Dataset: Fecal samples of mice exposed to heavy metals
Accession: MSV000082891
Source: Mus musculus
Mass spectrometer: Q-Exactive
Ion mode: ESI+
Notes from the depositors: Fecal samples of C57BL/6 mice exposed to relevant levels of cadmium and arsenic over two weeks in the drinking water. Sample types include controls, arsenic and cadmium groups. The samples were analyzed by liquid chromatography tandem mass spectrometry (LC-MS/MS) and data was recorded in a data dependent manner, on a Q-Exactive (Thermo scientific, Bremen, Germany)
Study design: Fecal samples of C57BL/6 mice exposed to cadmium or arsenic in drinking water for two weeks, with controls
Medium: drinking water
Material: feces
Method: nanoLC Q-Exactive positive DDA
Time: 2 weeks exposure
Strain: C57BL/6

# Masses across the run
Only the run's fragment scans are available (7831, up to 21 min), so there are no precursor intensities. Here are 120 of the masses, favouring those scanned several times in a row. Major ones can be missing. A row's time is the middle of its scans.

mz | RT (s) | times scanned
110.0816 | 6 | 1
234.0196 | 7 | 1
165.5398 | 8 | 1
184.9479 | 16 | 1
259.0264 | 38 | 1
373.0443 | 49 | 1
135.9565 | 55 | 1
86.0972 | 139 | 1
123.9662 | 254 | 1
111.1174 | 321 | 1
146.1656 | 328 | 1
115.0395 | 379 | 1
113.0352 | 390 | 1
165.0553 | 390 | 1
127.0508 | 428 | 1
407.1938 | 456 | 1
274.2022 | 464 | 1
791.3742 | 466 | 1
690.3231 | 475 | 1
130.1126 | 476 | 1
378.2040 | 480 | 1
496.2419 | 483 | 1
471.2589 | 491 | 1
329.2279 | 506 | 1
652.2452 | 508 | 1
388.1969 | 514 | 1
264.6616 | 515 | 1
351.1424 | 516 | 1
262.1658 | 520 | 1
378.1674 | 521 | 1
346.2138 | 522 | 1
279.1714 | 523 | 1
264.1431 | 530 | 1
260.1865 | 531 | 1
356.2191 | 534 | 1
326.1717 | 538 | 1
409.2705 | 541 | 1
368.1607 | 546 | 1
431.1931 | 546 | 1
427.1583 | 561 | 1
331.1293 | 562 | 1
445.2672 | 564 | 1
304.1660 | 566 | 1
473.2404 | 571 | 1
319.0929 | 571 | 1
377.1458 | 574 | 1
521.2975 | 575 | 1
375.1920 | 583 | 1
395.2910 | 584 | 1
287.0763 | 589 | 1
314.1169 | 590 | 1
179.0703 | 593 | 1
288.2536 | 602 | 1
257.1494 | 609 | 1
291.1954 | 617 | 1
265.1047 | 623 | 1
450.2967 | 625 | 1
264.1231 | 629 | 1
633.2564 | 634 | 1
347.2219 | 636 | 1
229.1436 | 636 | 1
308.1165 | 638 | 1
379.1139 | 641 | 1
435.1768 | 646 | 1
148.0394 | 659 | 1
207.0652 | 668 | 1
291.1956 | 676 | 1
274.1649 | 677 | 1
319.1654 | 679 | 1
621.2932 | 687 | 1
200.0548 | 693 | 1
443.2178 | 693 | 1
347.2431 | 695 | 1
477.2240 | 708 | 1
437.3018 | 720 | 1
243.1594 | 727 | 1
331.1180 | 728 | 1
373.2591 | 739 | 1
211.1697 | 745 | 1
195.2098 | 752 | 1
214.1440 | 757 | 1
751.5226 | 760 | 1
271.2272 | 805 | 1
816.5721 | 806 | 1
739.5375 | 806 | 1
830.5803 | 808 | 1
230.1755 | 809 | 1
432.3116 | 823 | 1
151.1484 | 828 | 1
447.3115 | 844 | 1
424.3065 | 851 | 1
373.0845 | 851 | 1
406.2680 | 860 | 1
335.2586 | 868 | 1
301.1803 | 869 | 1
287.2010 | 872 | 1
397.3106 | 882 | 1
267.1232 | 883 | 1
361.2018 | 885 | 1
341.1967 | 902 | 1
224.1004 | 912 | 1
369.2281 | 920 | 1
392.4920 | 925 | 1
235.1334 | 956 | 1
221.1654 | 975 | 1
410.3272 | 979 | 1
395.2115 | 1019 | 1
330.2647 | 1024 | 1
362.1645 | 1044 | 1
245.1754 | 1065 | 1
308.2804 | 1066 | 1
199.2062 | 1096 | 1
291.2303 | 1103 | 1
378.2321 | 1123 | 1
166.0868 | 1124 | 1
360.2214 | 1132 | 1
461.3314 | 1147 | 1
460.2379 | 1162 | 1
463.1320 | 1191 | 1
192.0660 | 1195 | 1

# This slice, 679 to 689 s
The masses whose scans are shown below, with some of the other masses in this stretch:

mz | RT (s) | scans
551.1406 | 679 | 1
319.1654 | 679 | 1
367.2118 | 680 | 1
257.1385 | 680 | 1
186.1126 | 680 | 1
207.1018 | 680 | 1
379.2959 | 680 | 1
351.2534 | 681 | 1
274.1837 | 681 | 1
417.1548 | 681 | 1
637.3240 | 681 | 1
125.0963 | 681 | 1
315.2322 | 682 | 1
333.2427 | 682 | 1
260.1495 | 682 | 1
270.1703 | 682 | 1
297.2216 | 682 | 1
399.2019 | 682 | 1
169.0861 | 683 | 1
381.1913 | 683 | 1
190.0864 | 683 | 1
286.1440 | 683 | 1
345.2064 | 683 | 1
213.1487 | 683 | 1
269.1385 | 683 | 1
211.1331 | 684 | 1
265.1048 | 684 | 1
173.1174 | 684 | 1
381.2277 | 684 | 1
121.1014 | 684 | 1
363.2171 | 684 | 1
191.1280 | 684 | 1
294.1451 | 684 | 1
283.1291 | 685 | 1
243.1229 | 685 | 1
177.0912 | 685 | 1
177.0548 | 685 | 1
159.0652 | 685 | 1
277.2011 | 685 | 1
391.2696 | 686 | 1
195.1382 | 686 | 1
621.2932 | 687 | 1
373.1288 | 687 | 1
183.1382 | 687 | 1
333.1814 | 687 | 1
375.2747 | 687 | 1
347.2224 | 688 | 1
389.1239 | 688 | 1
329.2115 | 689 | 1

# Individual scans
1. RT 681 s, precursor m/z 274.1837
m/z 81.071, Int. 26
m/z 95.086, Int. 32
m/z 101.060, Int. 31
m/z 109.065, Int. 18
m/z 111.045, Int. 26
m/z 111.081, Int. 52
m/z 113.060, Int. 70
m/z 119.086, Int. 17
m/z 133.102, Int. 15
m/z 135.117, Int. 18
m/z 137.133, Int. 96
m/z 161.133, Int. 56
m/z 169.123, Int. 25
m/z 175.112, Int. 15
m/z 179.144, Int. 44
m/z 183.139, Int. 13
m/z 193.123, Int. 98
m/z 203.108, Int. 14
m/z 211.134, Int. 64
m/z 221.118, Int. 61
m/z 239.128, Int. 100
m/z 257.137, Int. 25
By mass alone: 137.133 C10H17+, 113.060 C6H9O2+, 111.081 C7H11O+, 101.060 C5H9O2+, 95.086 C7H11+, 81.071 C6H9+. No formula scored well. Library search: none.

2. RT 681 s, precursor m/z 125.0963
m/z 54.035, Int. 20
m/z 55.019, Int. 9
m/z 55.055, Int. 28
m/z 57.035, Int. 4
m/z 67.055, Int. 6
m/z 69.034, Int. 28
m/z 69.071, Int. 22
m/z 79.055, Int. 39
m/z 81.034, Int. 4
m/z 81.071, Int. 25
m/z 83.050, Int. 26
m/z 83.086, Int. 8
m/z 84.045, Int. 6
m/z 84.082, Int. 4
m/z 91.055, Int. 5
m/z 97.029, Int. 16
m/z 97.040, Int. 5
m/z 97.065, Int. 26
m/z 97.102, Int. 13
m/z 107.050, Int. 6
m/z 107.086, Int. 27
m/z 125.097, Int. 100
Precursor loses H2O to 107.086, C2H4 to 97.065, C2H6O to 79.055, C4H8 to 69.034. By mass alone: 107.086 C8H11+, 97.102 C7H13+, 97.065 C6H9O+, 84.082 C5H10N+, 83.086 C6H11+, 83.050 C5H7O+, 81.071 C6H9+, 81.034 C5H5O+, 79.055 C6H7+, 69.071 C5H9+, 69.034 C4H5O+, 67.055 C5H7+, 57.035 C3H5O+, 55.055 C4H7+, 55.019 C3H3O+, 54.035 C3H4N+. No formula scored well. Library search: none.

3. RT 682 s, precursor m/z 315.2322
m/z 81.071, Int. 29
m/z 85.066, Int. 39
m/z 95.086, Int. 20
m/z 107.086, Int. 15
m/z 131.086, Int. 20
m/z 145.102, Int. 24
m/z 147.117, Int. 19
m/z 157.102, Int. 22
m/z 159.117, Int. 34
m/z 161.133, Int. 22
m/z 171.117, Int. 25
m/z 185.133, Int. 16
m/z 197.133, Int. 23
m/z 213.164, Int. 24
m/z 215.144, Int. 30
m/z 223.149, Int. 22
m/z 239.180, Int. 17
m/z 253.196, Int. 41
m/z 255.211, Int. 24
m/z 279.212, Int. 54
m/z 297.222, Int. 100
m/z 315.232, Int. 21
The ion is C21H31O2+. Likely class: Steroids and steroid derivatives.
Fragment ions:
- 315.232 = C21H31O2+ (precursor)
- 297.222 = C21H29O+ loss of H2O
- 279.212 = C21H27+ loss of 2 H2O
- 255.211 = C19H27+ loss of C2H4O2
- 253.196 = C19H25+ loss of C2H6O2
- 239.180 = C18H23+ loss of C3H8O2
- 215.144 = C15H19O+ loss of C6H12O
- 213.164 = C16H21+ loss of C5H10O2
- 197.133 = C15H17+ loss of C6H14O2
- 185.133 = C14H17+ loss of C7H14O2
- 171.117 = C13H15+ loss of C8H16O2
- 161.133 = C12H17+ loss of C9H14O2
- 159.117 = C12H15+ loss of C9H16O2
- 157.102 = C12H13+ loss of C9H18O2
- 147.117 = C11H15+ loss of C10H16O2
- 145.102 = C11H13+ loss of C10H18O2
- 131.086 = C10H11+ loss of C11H20O2
- 107.086 = C8H11+
- 95.086 = C7H11+
- 85.066 = C5H9O+
- 81.071 = C6H9+

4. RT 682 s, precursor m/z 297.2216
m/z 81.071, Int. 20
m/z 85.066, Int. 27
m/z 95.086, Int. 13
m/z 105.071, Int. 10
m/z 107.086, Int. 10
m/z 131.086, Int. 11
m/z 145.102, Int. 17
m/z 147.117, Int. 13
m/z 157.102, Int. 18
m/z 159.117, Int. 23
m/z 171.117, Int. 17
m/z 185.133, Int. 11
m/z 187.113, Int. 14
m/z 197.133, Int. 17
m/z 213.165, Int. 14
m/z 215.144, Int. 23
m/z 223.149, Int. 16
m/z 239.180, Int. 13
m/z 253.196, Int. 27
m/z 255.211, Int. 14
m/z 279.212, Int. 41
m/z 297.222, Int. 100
The ion is C21H29O+.
Fragment ions:
- 297.222 = C21H29O+ (precursor)
- 279.212 = C21H27+ loss of H2O
- 255.211 = C19H27+ loss of C2H2O
- 253.196 = C19H25+ loss of C2H4O
- 239.180 = C18H23+ loss of C3H6O
- 223.149 = C17H19+ loss of C4H10O
- 215.144 = C15H19O+ loss of C6H10
- 213.165 = C16H21+ loss of C5H8O
- 197.133 = C15H17+ loss of C6H12O
- 187.113 = C13H15O+ loss of C8H14
- 185.133 = C14H17+ loss of C7H12O
- 171.117 = C13H15+ loss of C8H14O
- 159.117 = C12H15+ loss of C9H14O
- 157.102 = C12H13+ loss of C9H16O
- 147.117 = C11H15+ loss of C10H14O
- 145.102 = C11H13+ loss of C10H16O
- 131.086 = C10H11+ loss of C11H18O
- 107.086 = C8H11+ loss of C13H18O
- 105.071 = C8H9+ loss of C13H20O
- 95.086 = C7H11+
- 85.066 = C5H9O+
- 81.071 = C6H9+

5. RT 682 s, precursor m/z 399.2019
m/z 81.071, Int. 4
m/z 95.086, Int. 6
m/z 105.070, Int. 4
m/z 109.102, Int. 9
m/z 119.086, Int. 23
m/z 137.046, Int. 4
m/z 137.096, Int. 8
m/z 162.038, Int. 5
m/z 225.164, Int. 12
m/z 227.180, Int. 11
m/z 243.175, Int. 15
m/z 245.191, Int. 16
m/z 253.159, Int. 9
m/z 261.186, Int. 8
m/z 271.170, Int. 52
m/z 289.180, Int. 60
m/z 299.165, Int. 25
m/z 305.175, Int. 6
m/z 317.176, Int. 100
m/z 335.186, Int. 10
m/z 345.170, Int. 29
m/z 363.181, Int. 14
Ion C20H31O8+, likely [M+H]+ of C20H30O8; structure open.
Fragment ions:
- 363.181 = C20H27O6+ loss of 2 H2O
- 345.170 = C20H25O5+ loss of 3 H2O
- 335.186 = C19H27O5+ loss of CH2O2 + H2O
- 317.176 = C19H25O4+
- 305.175 = C18H25O4+ loss of C2H6O4
- 299.165 = C19H23O3+
- 289.180 = C18H25O3+ loss of C2H6O5
- 271.170 = C18H23O2+
- 261.186 = C17H25O2+ loss of C3H6O6
- 253.159 = C18H21O+
- 245.191 = C17H25O+ loss of C3H6O7
- 243.175 = C17H23O+ loss of C3H8O7
- 227.180 = C17H23+ loss of C3H8O8
- 225.164 = C17H21+
- 137.096 = C9H13O+
- 137.046 = C4H9O5+
- 119.086 = C9H11+
- 109.102 = C8H13+
- 105.070 = C8H9+
- 95.086 = C7H11+
- 81.071 = C6H9+

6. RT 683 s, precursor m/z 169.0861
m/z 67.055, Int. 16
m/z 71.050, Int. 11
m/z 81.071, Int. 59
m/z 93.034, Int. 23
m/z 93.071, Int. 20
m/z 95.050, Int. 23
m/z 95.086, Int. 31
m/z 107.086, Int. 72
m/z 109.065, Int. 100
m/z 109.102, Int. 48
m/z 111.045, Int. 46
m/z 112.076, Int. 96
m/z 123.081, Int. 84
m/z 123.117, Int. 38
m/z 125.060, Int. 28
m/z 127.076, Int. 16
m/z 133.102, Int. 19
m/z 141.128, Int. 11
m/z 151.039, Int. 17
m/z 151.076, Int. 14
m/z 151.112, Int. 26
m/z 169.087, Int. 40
Ion C9H13O3+, likely [M+H]+ of C9H12O3; structure open.
Fragment ions:
- 169.087 = C9H13O3+ (precursor)
- 151.076 = C9H11O2+ loss of H2O
- 127.076 = C7H11O2+ loss of C2H2O
- 125.060 = C7H9O2+ loss of C2H4O
- 123.081 = C8H11O+ loss of CH2O2
- 111.045 = C6H7O2+ loss of C3H6O
- 109.065 = C7H9O+ loss of C2H4O2
- 107.086 = C8H11+ loss of CH2O3
- 95.086 = C7H11+ loss of C2H2O3
- 95.050 = C6H7O+ loss of C3H6O2
- 93.071 = C7H9+ loss of C2H4O3
- 93.034 = C6H5O+ loss of C3H8O2
- 81.071 = C6H9+ loss of C3H4O3
- 71.050 = C4H7O+ loss of C5H6O2
- 67.055 = C5H7+ loss of C4H6O3

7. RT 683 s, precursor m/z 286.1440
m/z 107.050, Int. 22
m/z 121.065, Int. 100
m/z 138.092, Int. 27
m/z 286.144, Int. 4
Tentatively 3-(4-hydroxyphenyl)-N-[2-(4-hydroxyphenyl)ethyl]propanamide, O=C(CCc1ccc(O)cc1)NCCc1ccc(O)cc1 or a related isomer (C17H19NO3, [M+H]+). Likely class: Phenols.
Ranked candidates for C17H19NO3 [M+H]+:
- 3-(4-hydroxyphenyl)-N-[2-(4-hydroxyphenyl)ethyl]propanamide, O=C(CCc1ccc(O)cc1)NCCc1ccc(O)cc1 (0.42)
- other (0.58)
Fragment ions:
- 286.144 = C17H20NO3+ (precursor)
- 138.092 = C8H12NO+ loss of C9H8O2
- 121.065 = C8H9O+ loss of C9H11NO2
- 107.050 = C7H7O+ loss of C10H13NO2

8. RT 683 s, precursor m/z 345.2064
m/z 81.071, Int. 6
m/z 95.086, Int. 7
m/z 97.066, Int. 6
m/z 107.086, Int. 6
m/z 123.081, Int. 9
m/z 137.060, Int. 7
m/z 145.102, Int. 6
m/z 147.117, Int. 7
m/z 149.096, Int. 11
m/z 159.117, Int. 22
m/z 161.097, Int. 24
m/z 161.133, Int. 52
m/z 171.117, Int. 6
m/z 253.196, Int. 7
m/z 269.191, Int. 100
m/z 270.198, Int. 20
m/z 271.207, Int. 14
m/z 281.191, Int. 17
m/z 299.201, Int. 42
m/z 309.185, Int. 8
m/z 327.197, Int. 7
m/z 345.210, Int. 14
The ion is C21H29O4+. Likely class: Steroids and steroid derivatives.
Fragment ions:
- 345.210 = C21H29O4+ (precursor)
- 327.197 = C21H27O3+ loss of H2O
- 299.201 = C20H27O2+ loss of CH2O2
- 281.191 = C20H25O+ loss of CH2O2 + H2O
- 271.207 = C19H27O+ loss of C2H2O3
- 270.198 = C19H26O+•
- 269.191 = C19H25O+ loss of C2H4O3
- 253.196 = C19H25+ loss of C2H4O4
- 171.117 = C13H15+ loss of C8H14O4
- 161.133 = C12H17+ loss of C9H12O4
- 161.097 = C11H13O+ loss of C10H16O3
- 159.117 = C12H15+ loss of C9H14O4
- 149.096 = C10H13O+ loss of C11H16O3
- 147.117 = C11H15+ loss of C10H14O4
- 145.102 = C11H13+
- 137.060 = C8H9O2+
- 123.081 = C8H11O+
- 107.086 = C8H11+
- 97.066 = C6H9O+
- 95.086 = C7H11+
- 81.071 = C6H9+

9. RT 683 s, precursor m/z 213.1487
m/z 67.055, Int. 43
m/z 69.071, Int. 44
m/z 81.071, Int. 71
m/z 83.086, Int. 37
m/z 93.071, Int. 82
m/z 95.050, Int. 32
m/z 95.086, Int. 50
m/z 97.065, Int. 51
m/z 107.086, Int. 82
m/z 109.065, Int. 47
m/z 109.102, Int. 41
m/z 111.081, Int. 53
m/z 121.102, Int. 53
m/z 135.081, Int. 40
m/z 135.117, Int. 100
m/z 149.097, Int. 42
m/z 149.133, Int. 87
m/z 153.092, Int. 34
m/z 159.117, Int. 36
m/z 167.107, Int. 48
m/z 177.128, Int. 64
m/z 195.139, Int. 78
The ion is C12H21O3+.
Fragment ions:
- 195.139 = C12H19O2+ loss of H2O
- 177.128 = C12H17O+ loss of 2 H2O
- 167.107 = C10H15O2+ loss of C2H6O
- 159.117 = C12H15+ loss of 3 H2O
- 153.092 = C9H13O2+ loss of C3H8O
- 149.133 = C11H17+ loss of CH2O2 + H2O
- 149.097 = C10H13O+
- 135.117 = C10H15+ loss of C2H6O3
- 135.081 = C9H11O+
- 121.102 = C9H13+ loss of C3H8O3
- 111.081 = C7H11O+ loss of C5H10O2
- 109.102 = C8H13+ loss of C4H8O3
- 109.065 = C7H9O+ loss of C5H12O2
- 107.086 = C8H11+ loss of C4H10O3
- 97.065 = C6H9O+ loss of C6H12O2
- 95.086 = C7H11+ loss of C5H10O3
- 95.050 = C6H7O+ loss of C6H14O2
- 93.071 = C7H9+ loss of C5H12O3
- 83.086 = C6H11+ loss of C6H10O3
- 81.071 = C6H9+ loss of C6H12O3
- 69.071 = C5H9+ loss of C7H12O3
- 67.055 = C5H7+ loss of C7H14O3

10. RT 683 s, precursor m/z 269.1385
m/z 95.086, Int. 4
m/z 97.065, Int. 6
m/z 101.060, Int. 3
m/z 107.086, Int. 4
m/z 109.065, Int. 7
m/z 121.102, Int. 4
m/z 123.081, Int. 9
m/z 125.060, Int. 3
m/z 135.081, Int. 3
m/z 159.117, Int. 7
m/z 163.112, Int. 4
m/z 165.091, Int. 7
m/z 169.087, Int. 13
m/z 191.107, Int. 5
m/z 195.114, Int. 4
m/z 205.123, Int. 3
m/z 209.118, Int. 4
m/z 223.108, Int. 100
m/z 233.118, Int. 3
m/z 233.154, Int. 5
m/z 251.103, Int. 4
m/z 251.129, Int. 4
Best ion formula, uncertain: C14H21O5+. Some main peaks are unassigned, so the spectrum may be mixed.

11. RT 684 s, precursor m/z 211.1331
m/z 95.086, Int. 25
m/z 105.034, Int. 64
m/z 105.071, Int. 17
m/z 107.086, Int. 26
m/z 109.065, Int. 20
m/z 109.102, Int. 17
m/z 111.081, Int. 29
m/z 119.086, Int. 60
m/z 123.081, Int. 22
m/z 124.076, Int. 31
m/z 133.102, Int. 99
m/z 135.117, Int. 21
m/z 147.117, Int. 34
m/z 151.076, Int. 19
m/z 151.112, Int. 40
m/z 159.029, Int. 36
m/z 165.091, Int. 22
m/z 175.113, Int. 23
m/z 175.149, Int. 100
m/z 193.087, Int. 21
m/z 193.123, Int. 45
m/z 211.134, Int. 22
Ion C12H19O3+, likely [M+H]+ of C12H18O3; structure open.
Fragment ions:
- 211.134 = C12H19O3+ (precursor)
- 193.123 = C12H17O2+ loss of H2O
- 175.113 = C12H15O+ loss of 2 H2O
- 165.091 = C10H13O2+ loss of C2H6O
- 151.112 = C10H15O+ loss of C2H4O2
- 151.076 = C9H11O2+ loss of C3H8O
- 147.117 = C11H15+ loss of CH2O2 + H2O
- 135.117 = C10H15+ loss of C2H4O3
- 133.102 = C10H13+ loss of C2H6O3
- 123.081 = C8H11O+ loss of C4H8O2
- 119.086 = C9H11+ loss of C3H8O3
- 111.081 = C7H11O+ loss of C5H8O2
- 109.102 = C8H13+ loss of C4H6O3
- 109.065 = C7H9O+ loss of C5H10O2
- 107.086 = C8H11+ loss of C4H8O3
- 105.071 = C8H9+ loss of C4H10O3
- 105.034 = C7H5O+
- 95.086 = C7H11+ loss of C5H8O3

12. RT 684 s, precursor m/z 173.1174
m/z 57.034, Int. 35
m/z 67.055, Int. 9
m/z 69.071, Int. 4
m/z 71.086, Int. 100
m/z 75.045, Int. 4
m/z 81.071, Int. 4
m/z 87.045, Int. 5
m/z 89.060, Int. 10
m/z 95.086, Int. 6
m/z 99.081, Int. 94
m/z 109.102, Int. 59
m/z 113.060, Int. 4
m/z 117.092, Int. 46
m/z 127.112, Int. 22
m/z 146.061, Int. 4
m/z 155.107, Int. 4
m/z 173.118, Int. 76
The ion is C9H17O3+.
Fragment ions:
- 173.118 = C9H17O3+ (precursor)
- 155.107 = C9H15O2+ loss of H2O
- 127.112 = C8H15O+ loss of CH2O2
- 117.092 = C6H13O2+ loss of C3H4O
- 109.102 = C8H13+ loss of CH2O2 + H2O
- 99.081 = C6H11O+ loss of C3H6O2
- 95.086 = C7H11+ loss of C2H6O3
- 89.060 = C4H9O2+ loss of C5H8O
- 87.045 = C4H7O2+ loss of C5H10O
- 81.071 = C6H9+ loss of C3H8O3
- 71.086 = C5H11+ loss of C4H6O3
- 69.071 = C5H9+ loss of C4H8O3
- 67.055 = C5H7+ loss of C4H10O3
- 57.034 = C3H5O+ loss of C6H12O2

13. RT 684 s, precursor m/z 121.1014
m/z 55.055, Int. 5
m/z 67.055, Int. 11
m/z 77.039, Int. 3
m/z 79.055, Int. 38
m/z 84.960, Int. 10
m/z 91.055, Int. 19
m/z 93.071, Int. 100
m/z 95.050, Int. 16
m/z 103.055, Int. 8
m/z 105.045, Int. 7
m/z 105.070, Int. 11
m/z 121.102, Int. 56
The ion is C9H13+.
Ranked candidates for C9H14O [M+H-H2O]+:
- 2-methylocta-3,5,7-trien-2-ol, C=CC=CC=CC(C)(C)O (0.13)
- nona-3,5,7-trien-2-ol, CC=CC=CC=CC(C)O (0.09)
- 2,6-dimethylhept-5-en-3-yn-2-ol, CC(C)=CC#CC(C)(C)O (0.04)
- other (0.74)
Fragment ions:
- 121.102 = C9H13+ (precursor)
- 105.070 = C8H9+ loss of CH4
- 93.071 = C7H9+ loss of C2H4
- 91.055 = C7H7+ loss of C2H6
- 79.055 = C6H7+ loss of C3H6
- 67.055 = C5H7+ loss of C4H6
- 55.055 = C4H7+ loss of C5H6

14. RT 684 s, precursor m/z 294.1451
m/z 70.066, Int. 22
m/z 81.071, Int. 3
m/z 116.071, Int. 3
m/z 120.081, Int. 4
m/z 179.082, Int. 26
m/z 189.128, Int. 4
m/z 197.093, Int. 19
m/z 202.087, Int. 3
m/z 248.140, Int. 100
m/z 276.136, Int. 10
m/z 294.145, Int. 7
Ion C14H20N3O4+, likely [M+H]+ of C14H19N3O4; structure open.
Ranked candidates for C14H19N3O4 [M+H]+:
- CCc1n[nH]c(=O)c(C(=O)N2CCCC2C(=O)O)c1CC (in silico) (0.11)
- other (0.89)
Fragment ions:
- 294.145 = C14H20N3O4+ (precursor)
- 276.136 = C14H18N3O3+ loss of H2O
- 248.140 = C13H18N3O2+ loss of CH2O2
- 197.093 = C9H13N2O3+ loss of C5H7NO
- 189.128 = C13H17O+ loss of CH3N3O3
- 179.082 = C9H11N2O2+ loss of C5H9NO2
- 120.081 = C8H10N+ loss of C6H10N2O4
- 70.066 = C4H8N+

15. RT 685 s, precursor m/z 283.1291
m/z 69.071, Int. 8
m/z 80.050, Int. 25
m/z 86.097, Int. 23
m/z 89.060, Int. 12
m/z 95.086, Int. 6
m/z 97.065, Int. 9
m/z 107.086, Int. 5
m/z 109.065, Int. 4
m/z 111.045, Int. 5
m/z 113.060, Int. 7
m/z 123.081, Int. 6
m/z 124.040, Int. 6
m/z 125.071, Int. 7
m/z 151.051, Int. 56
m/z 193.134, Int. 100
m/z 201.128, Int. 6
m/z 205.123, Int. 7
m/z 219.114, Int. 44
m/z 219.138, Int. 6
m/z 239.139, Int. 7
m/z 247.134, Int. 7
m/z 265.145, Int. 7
Ion C13H19N2O5+, likely [M+H]+ of C13H18N2O5; structure open. Likely class: Carboxylic acids and derivatives.
Ranked candidates for C13H18N2O5 [M+H]+:
- CCC(C)C(NC(=O)Cn1cccc1C(=O)O)C(=O)O (in silico) (0.21)
- other (0.79)
Fragment ions:
- 239.139 = C12H19N2O3+ loss of CO2
- 219.114 = C12H15N2O2+ loss of CH2O2 + H2O
- 193.134 = C11H17N2O+ loss of C2H2O4
- 151.051 = C7H7N2O2+ loss of C6H12O3
- 125.071 = C6H9N2O+ loss of C7H10O4
- 124.040 = C6H6NO2+ loss of C7H13NO3
- 123.081 = C8H11O+ loss of C5H8N2O4
- 113.060 = C6H9O2+ loss of C7H10N2O3
- 111.045 = C6H7O2+ loss of C7H12N2O3
- 109.065 = C7H9O+ loss of C6H10N2O4
- 107.086 = C8H11+ loss of C5H8N2O5
- 97.065 = C6H9O+ loss of C7H10N2O4
- 95.086 = C7H11+ loss of C6H8N2O5
- 89.060 = C4H9O2+ loss of C9H10N2O3
- 86.097 = C5H12N+ loss of C8H7NO5
- 80.050 = C5H6N+
- 69.071 = C5H9+

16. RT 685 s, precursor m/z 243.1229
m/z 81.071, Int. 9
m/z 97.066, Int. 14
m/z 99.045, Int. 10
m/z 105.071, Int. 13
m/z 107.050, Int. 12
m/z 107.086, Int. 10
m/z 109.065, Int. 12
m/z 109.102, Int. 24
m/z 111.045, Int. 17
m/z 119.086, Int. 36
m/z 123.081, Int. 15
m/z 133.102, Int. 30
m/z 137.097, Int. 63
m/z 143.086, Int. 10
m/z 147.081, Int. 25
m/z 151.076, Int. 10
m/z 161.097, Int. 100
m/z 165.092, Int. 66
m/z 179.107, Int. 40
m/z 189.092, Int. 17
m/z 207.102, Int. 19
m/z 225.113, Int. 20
Ion C12H19O5+, likely [M+H]+ of C12H18O5; structure open.
Fragment ions:
- 225.113 = C12H17O4+ loss of H2O
- 207.102 = C12H15O3+ loss of 2 H2O
- 189.092 = C12H13O2+ loss of 3 H2O
- 179.107 = C11H15O2+ loss of CH2O2 + H2O
- 165.092 = C10H13O2+ loss of C2H6O3
- 161.097 = C11H13O+
- 151.076 = C9H11O2+ loss of C3H8O3
- 147.081 = C10H11O+
- 143.086 = C11H11+
- 137.097 = C9H13O+ loss of C3H6O4
- 133.102 = C10H13+ loss of C2H6O5
- 123.081 = C8H11O+ loss of C4H8O4
- 119.086 = C9H11+ loss of C3H8O5
- 111.045 = C6H7O2+ loss of C6H12O3
- 109.102 = C8H13+ loss of C4H6O5
- 109.065 = C7H9O+ loss of C5H10O4
- 107.086 = C8H11+ loss of C4H8O5
- 107.050 = C7H7O+ loss of C5H12O4
- 105.071 = C8H9+ loss of C4H10O5
- 99.045 = C5H7O2+ loss of C7H12O3
- 97.066 = C6H9O+ loss of C6H10O4
- 81.071 = C6H9+ loss of C6H10O5

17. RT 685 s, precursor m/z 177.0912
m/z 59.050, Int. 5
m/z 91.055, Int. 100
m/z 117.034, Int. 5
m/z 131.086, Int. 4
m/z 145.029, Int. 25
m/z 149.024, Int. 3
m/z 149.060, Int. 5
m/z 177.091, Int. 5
The ion is C11H13O2+.
Ranked candidates for C11H12O2 [M+H]+:
- Allyl phenylacetate, C=CCOC(=O)Cc1ccccc1 (0.17)
- other (0.83)
Fragment ions:
- 177.091 = C11H13O2+ (precursor)
- 149.060 = C9H9O2+ loss of C2H4
- 117.034 = C8H5O+ loss of C3H8O
- 91.055 = C7H7+ loss of C4H6O2
- 59.050 = C3H7O+ loss of C8H6O

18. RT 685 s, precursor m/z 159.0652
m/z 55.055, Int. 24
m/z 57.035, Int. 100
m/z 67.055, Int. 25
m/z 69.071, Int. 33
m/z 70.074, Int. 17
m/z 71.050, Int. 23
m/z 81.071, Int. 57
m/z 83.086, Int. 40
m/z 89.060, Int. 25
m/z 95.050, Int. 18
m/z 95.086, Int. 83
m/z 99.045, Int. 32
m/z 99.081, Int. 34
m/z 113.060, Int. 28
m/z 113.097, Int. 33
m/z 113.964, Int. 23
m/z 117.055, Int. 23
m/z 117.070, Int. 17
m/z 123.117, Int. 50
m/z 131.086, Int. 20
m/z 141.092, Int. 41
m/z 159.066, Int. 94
The ion is C7H11O4+.
Fragment ions:
- 159.066 = C7H11O4+ (precursor)
- 117.055 = C5H9O3+ loss of C2H2O
- 113.060 = C6H9O2+ loss of CH2O2
- 99.045 = C5H7O2+ loss of C2H4O2
- 95.050 = C6H7O+ loss of CH2O2 + H2O
- 89.060 = C4H9O2+ loss of C3H2O2
- 81.071 = C6H9+ loss of CH2O4
- 71.050 = C4H7O+ loss of C3H4O3
- 69.071 = C5H9+ loss of C2H2O4
- 67.055 = C5H7+ loss of C2H4O4
- 57.035 = C3H5O+ loss of C4H6O3
- 55.055 = C4H7+ loss of C3H4O4

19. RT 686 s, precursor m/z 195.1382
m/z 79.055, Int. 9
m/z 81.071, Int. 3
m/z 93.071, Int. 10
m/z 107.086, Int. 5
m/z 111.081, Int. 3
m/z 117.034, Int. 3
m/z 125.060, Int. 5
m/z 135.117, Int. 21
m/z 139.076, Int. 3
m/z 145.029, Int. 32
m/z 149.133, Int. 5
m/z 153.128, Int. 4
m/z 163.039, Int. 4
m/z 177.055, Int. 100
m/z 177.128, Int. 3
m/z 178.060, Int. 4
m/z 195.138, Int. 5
The ion is C12H19O2+. Some main peaks are unassigned, so the spectrum may be mixed.

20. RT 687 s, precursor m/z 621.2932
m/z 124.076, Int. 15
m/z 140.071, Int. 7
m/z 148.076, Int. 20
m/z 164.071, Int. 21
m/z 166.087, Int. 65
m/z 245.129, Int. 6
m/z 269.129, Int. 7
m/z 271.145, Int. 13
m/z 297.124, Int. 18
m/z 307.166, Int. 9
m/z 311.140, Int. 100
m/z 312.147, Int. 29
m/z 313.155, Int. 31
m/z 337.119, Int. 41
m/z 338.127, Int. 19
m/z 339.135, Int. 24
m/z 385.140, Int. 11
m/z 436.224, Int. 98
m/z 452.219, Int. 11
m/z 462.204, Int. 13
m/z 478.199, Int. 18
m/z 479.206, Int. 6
Ion C33H41N4O8+, likely [M+H]+ of C33H40N4O8; structure open. Likely class: Tetrapyrroles and derivatives.
Fragment ions:
- 478.199 = C26H28N3O6+ loss of C7H13NO2
- 462.204 = C26H28N3O5+ loss of C7H13NO3
- 452.219 = C25H30N3O5+ loss of C8H11NO3
- 436.224 = C25H30N3O4+ loss of C8H11NO4
- 385.140 = C20H21N2O6+
- 339.135 = C19H19N2O4+
- 338.127 = C16H20NO7+
- 337.119 = C19H17N2O4+
- 313.155 = C18H21N2O3+
- 312.147 = C15H22NO6+
- 311.140 = C18H19N2O3+
- 307.166 = C16H23N2O4+
- 297.124 = C17H17N2O3+
- 271.145 = C16H19N2O2+
- 269.129 = C16H17N2O2+
- 245.129 = C14H17N2O2+
- 166.087 = C9H12NO2+
- 164.071 = C9H10NO2+
- 148.076 = C9H10NO+
- 140.071 = C7H10NO2+
- 124.076 = C7H10NO+

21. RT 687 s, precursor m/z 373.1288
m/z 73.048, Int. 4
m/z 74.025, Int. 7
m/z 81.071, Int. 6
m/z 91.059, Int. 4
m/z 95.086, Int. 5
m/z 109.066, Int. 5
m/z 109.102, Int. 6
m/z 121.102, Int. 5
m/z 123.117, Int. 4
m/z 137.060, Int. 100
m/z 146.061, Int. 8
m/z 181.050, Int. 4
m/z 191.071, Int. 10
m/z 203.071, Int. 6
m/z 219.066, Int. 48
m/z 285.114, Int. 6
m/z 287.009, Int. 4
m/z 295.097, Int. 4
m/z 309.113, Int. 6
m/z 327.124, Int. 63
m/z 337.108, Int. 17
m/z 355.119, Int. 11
The ion is C20H21O7+.
Fragment ions:
- 355.119 = C20H19O6+ loss of H2O
- 337.108 = C20H17O5+ loss of 2 H2O
- 327.124 = C19H19O5+ loss of CH2O2
- 309.113 = C19H17O4+ loss of CH2O2 + H2O
- 295.097 = C18H15O4+ loss of C2H6O3
- 285.114 = C17H17O4+ loss of C3H4O3
- 219.066 = C12H11O4+ loss of C8H10O3
- 203.071 = C12H11O3+ loss of C8H10O4
- 191.071 = C11H11O3+ loss of C9H10O4
- 181.050 = C9H9O4+ loss of C11H12O3
- 137.060 = C8H9O2+
- 123.117 = C9H15+
- 121.102 = C9H13+
- 109.102 = C8H13+
- 109.066 = C7H9O+
- 95.086 = C7H11+
- 81.071 = C6H9+

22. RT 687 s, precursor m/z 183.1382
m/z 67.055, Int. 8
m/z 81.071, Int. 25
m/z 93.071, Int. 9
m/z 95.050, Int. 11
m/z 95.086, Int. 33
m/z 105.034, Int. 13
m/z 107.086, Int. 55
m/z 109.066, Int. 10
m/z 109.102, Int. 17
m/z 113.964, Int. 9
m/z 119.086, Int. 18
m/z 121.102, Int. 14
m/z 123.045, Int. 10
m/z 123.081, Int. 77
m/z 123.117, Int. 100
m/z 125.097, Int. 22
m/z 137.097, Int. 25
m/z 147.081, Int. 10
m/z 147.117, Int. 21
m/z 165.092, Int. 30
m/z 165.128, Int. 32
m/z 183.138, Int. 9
Ion C11H19O2+, likely [M+H]+ of C11H18O2; structure open.
Fragment ions:
- 183.138 = C11H19O2+ (precursor)
- 165.128 = C11H17O+ loss of H2O
- 147.117 = C11H15+ loss of 2 H2O
- 137.097 = C9H13O+ loss of C2H6O
- 125.097 = C8H13O+ loss of C3H6O
- 123.117 = C9H15+ loss of C2H4O2
- 123.081 = C8H11O+ loss of C3H8O
- 121.102 = C9H13+ loss of C2H6O2
- 119.086 = C9H11+
- 109.102 = C8H13+ loss of C3H6O2
- 109.066 = C7H9O+ loss of C4H10O
- 107.086 = C8H11+ loss of C3H8O2
- 95.086 = C7H11+ loss of C4H8O2
- 95.050 = C6H7O+ loss of C5H12O
- 93.071 = C7H9+ loss of C4H10O2
- 81.071 = C6H9+ loss of C5H10O2
- 67.055 = C5H7+ loss of C6H12O2

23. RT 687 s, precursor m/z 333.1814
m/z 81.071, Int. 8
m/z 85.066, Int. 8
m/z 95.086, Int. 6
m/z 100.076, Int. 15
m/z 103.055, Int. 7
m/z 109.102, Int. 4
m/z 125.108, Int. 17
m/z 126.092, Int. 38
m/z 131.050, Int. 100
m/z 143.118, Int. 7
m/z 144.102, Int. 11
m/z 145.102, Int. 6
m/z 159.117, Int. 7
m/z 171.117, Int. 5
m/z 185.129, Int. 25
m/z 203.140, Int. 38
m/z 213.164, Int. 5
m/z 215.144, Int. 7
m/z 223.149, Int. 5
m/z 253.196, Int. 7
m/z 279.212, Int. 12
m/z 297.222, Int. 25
Ion C18H25N2O4+, likely [M+H]+ of C18H24N2O4; structure open.
Fragment ions:
- 223.149 = C17H19+ loss of CH6N2O4
- 215.144 = C15H19O+ loss of C3H6N2O3
- 213.164 = C16H21+ loss of C2H4N2O4
- 203.140 = C9H19N2O3+ loss of C9H6O
- 185.129 = C9H17N2O2+ loss of C9H8O2
- 171.117 = C13H15+ loss of C5H10N2O4
- 159.117 = C12H15+ loss of C6H10N2O4
- 145.102 = C11H13+ loss of C7H12N2O4
- 144.102 = C7H14NO2+ loss of C11H11NO2
- 143.118 = C7H15N2O+ loss of C11H10O3
- 131.050 = C9H7O+
- 126.092 = C7H12NO+
- 125.108 = C7H13N2+
- 109.102 = C8H13+
- 103.055 = C8H7+
- 100.076 = C5H10NO+
- 95.086 = C7H11+
- 85.066 = C5H9O+
- 81.071 = C6H9+

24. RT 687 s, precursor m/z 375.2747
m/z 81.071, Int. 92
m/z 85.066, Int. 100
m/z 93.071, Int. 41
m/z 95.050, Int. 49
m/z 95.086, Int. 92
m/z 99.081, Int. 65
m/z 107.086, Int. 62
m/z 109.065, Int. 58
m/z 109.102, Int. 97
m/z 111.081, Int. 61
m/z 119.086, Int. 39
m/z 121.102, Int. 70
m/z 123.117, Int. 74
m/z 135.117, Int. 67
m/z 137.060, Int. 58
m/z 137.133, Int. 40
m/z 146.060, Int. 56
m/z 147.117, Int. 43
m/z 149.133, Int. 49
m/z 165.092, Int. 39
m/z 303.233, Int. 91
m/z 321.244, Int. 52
Precursor loses 3 H2O to 321.244. By mass alone: 149.133 C11H17+, 147.117 C11H15+, 137.133 C10H17+, 135.117 C10H15+, 123.117 C9H15+, 121.102 C9H13+, 119.086 C9H11+, 109.102 C8H13+, 109.065 C7H9O+, 107.086 C8H11+, 99.081 C6H11O+, 95.086 C7H11+, 95.050 C6H7O+, 93.071 C7H9+, 85.066 C5H9O+, 81.071 C6H9+. No formula scored well. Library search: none.

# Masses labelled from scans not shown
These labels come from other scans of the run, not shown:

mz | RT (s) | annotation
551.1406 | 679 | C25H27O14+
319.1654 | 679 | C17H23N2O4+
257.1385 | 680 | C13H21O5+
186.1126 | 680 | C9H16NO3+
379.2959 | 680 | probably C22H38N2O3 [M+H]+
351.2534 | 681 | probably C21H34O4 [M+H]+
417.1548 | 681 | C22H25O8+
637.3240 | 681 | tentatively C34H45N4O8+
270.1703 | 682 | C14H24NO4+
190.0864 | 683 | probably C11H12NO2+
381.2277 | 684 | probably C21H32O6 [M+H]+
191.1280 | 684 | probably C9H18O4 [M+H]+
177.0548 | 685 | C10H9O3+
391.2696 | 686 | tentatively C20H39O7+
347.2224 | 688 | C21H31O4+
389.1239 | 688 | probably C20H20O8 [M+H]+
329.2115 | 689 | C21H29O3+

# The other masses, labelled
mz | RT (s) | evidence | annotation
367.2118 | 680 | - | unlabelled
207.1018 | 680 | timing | probably [M+H-2H2O]+ of the molecule that gives 243.1229 (C12H18O5)
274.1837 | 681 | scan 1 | unlabelled
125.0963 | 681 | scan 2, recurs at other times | unlabelled (perhaps background, or a peak's tail)
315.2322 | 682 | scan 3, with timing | probably [M+H-2H2O]+ of the molecule that gives 351.2534 (C21H34O4)
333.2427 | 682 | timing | probably [M+H-H2O]+ of the molecule that gives 351.2534 (C21H34O4)
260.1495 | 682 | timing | probably [M+NH4]+ of the molecule that gives 243.1229 (C12H18O5)
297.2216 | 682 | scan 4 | C21H29O+
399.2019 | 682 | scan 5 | probably C20H30O8 [M+H]+
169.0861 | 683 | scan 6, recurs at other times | probably C9H12O3 [M+H]+ (perhaps background, or a peak's tail)
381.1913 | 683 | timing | probably [M+H-H2O]+ of the molecule that gives 399.2019 (C20H30O8)
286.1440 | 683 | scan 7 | tentatively 3-(4-hydroxyphenyl)-N-[2-(4-hydroxyphenyl)ethyl]propanamide or an isomer, C17H19NO3 [M+H]+
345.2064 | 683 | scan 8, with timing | probably [M+H-2H2O]+ of the molecule that gives 381.2277 (C21H32O6)
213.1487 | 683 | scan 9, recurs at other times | C12H21O3+ (perhaps background, or a peak's tail)
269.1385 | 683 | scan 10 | tentatively C14H21O5+ (the spectrum may be mixed)
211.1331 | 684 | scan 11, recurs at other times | probably C12H18O3 [M+H]+ (perhaps background, or a peak's tail)
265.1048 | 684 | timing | probably [M+Na]+ of the molecule that gives 243.1229 (C12H18O5)
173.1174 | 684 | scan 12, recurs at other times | C9H17O3+ (perhaps background, or a peak's tail)
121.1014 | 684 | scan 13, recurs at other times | C9H13+ (perhaps background, or a peak's tail)
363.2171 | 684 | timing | probably [M+H-H2O]+ of the molecule that gives 381.2277 (C21H32O6)
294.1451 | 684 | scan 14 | probably C14H19N3O4 [M+H]+
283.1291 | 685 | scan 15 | probably C13H18N2O5 [M+H]+
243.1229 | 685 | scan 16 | probably C12H18O5 [M+H]+
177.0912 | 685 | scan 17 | C11H13O2+
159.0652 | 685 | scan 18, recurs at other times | C7H11O4+ (perhaps background, or a peak's tail)
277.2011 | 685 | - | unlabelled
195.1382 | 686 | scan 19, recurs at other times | probably C12H19O2+ (the spectrum may be mixed) (perhaps background, or a peak's tail)
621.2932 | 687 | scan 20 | probably C33H40N4O8 [M+H]+
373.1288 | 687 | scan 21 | C20H21O7+
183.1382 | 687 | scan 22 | probably C11H18O2 [M+H]+
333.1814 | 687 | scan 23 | probably C18H24N2O4 [M+H]+
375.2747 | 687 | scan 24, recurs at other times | unlabelled (perhaps background, or a peak's tail)

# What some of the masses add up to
- At 681 s, 3 masses probably come from one molecule, C21H34O4: 351.2534 [M+H]+, 333.2427 [M+H-H2O]+ and 315.2322 [M+H-2H2O]+.
- At 682 s, 2 masses probably come from one molecule, C20H30O8: 399.2019 [M+H]+ and 381.1913 [M+H-H2O]+.
- At 684 s, 3 masses probably come from one molecule, C21H32O6: 381.2277 [M+H]+, 363.2171 [M+H-H2O]+ and 345.2064 [M+H-2H2O]+.
- At 685 s, 4 masses probably come from one molecule, C12H18O5: 243.1229 [M+H]+, 265.1048 [M+Na]+, 260.1495 [M+NH4]+ and 207.1018 [M+H-2H2O]+.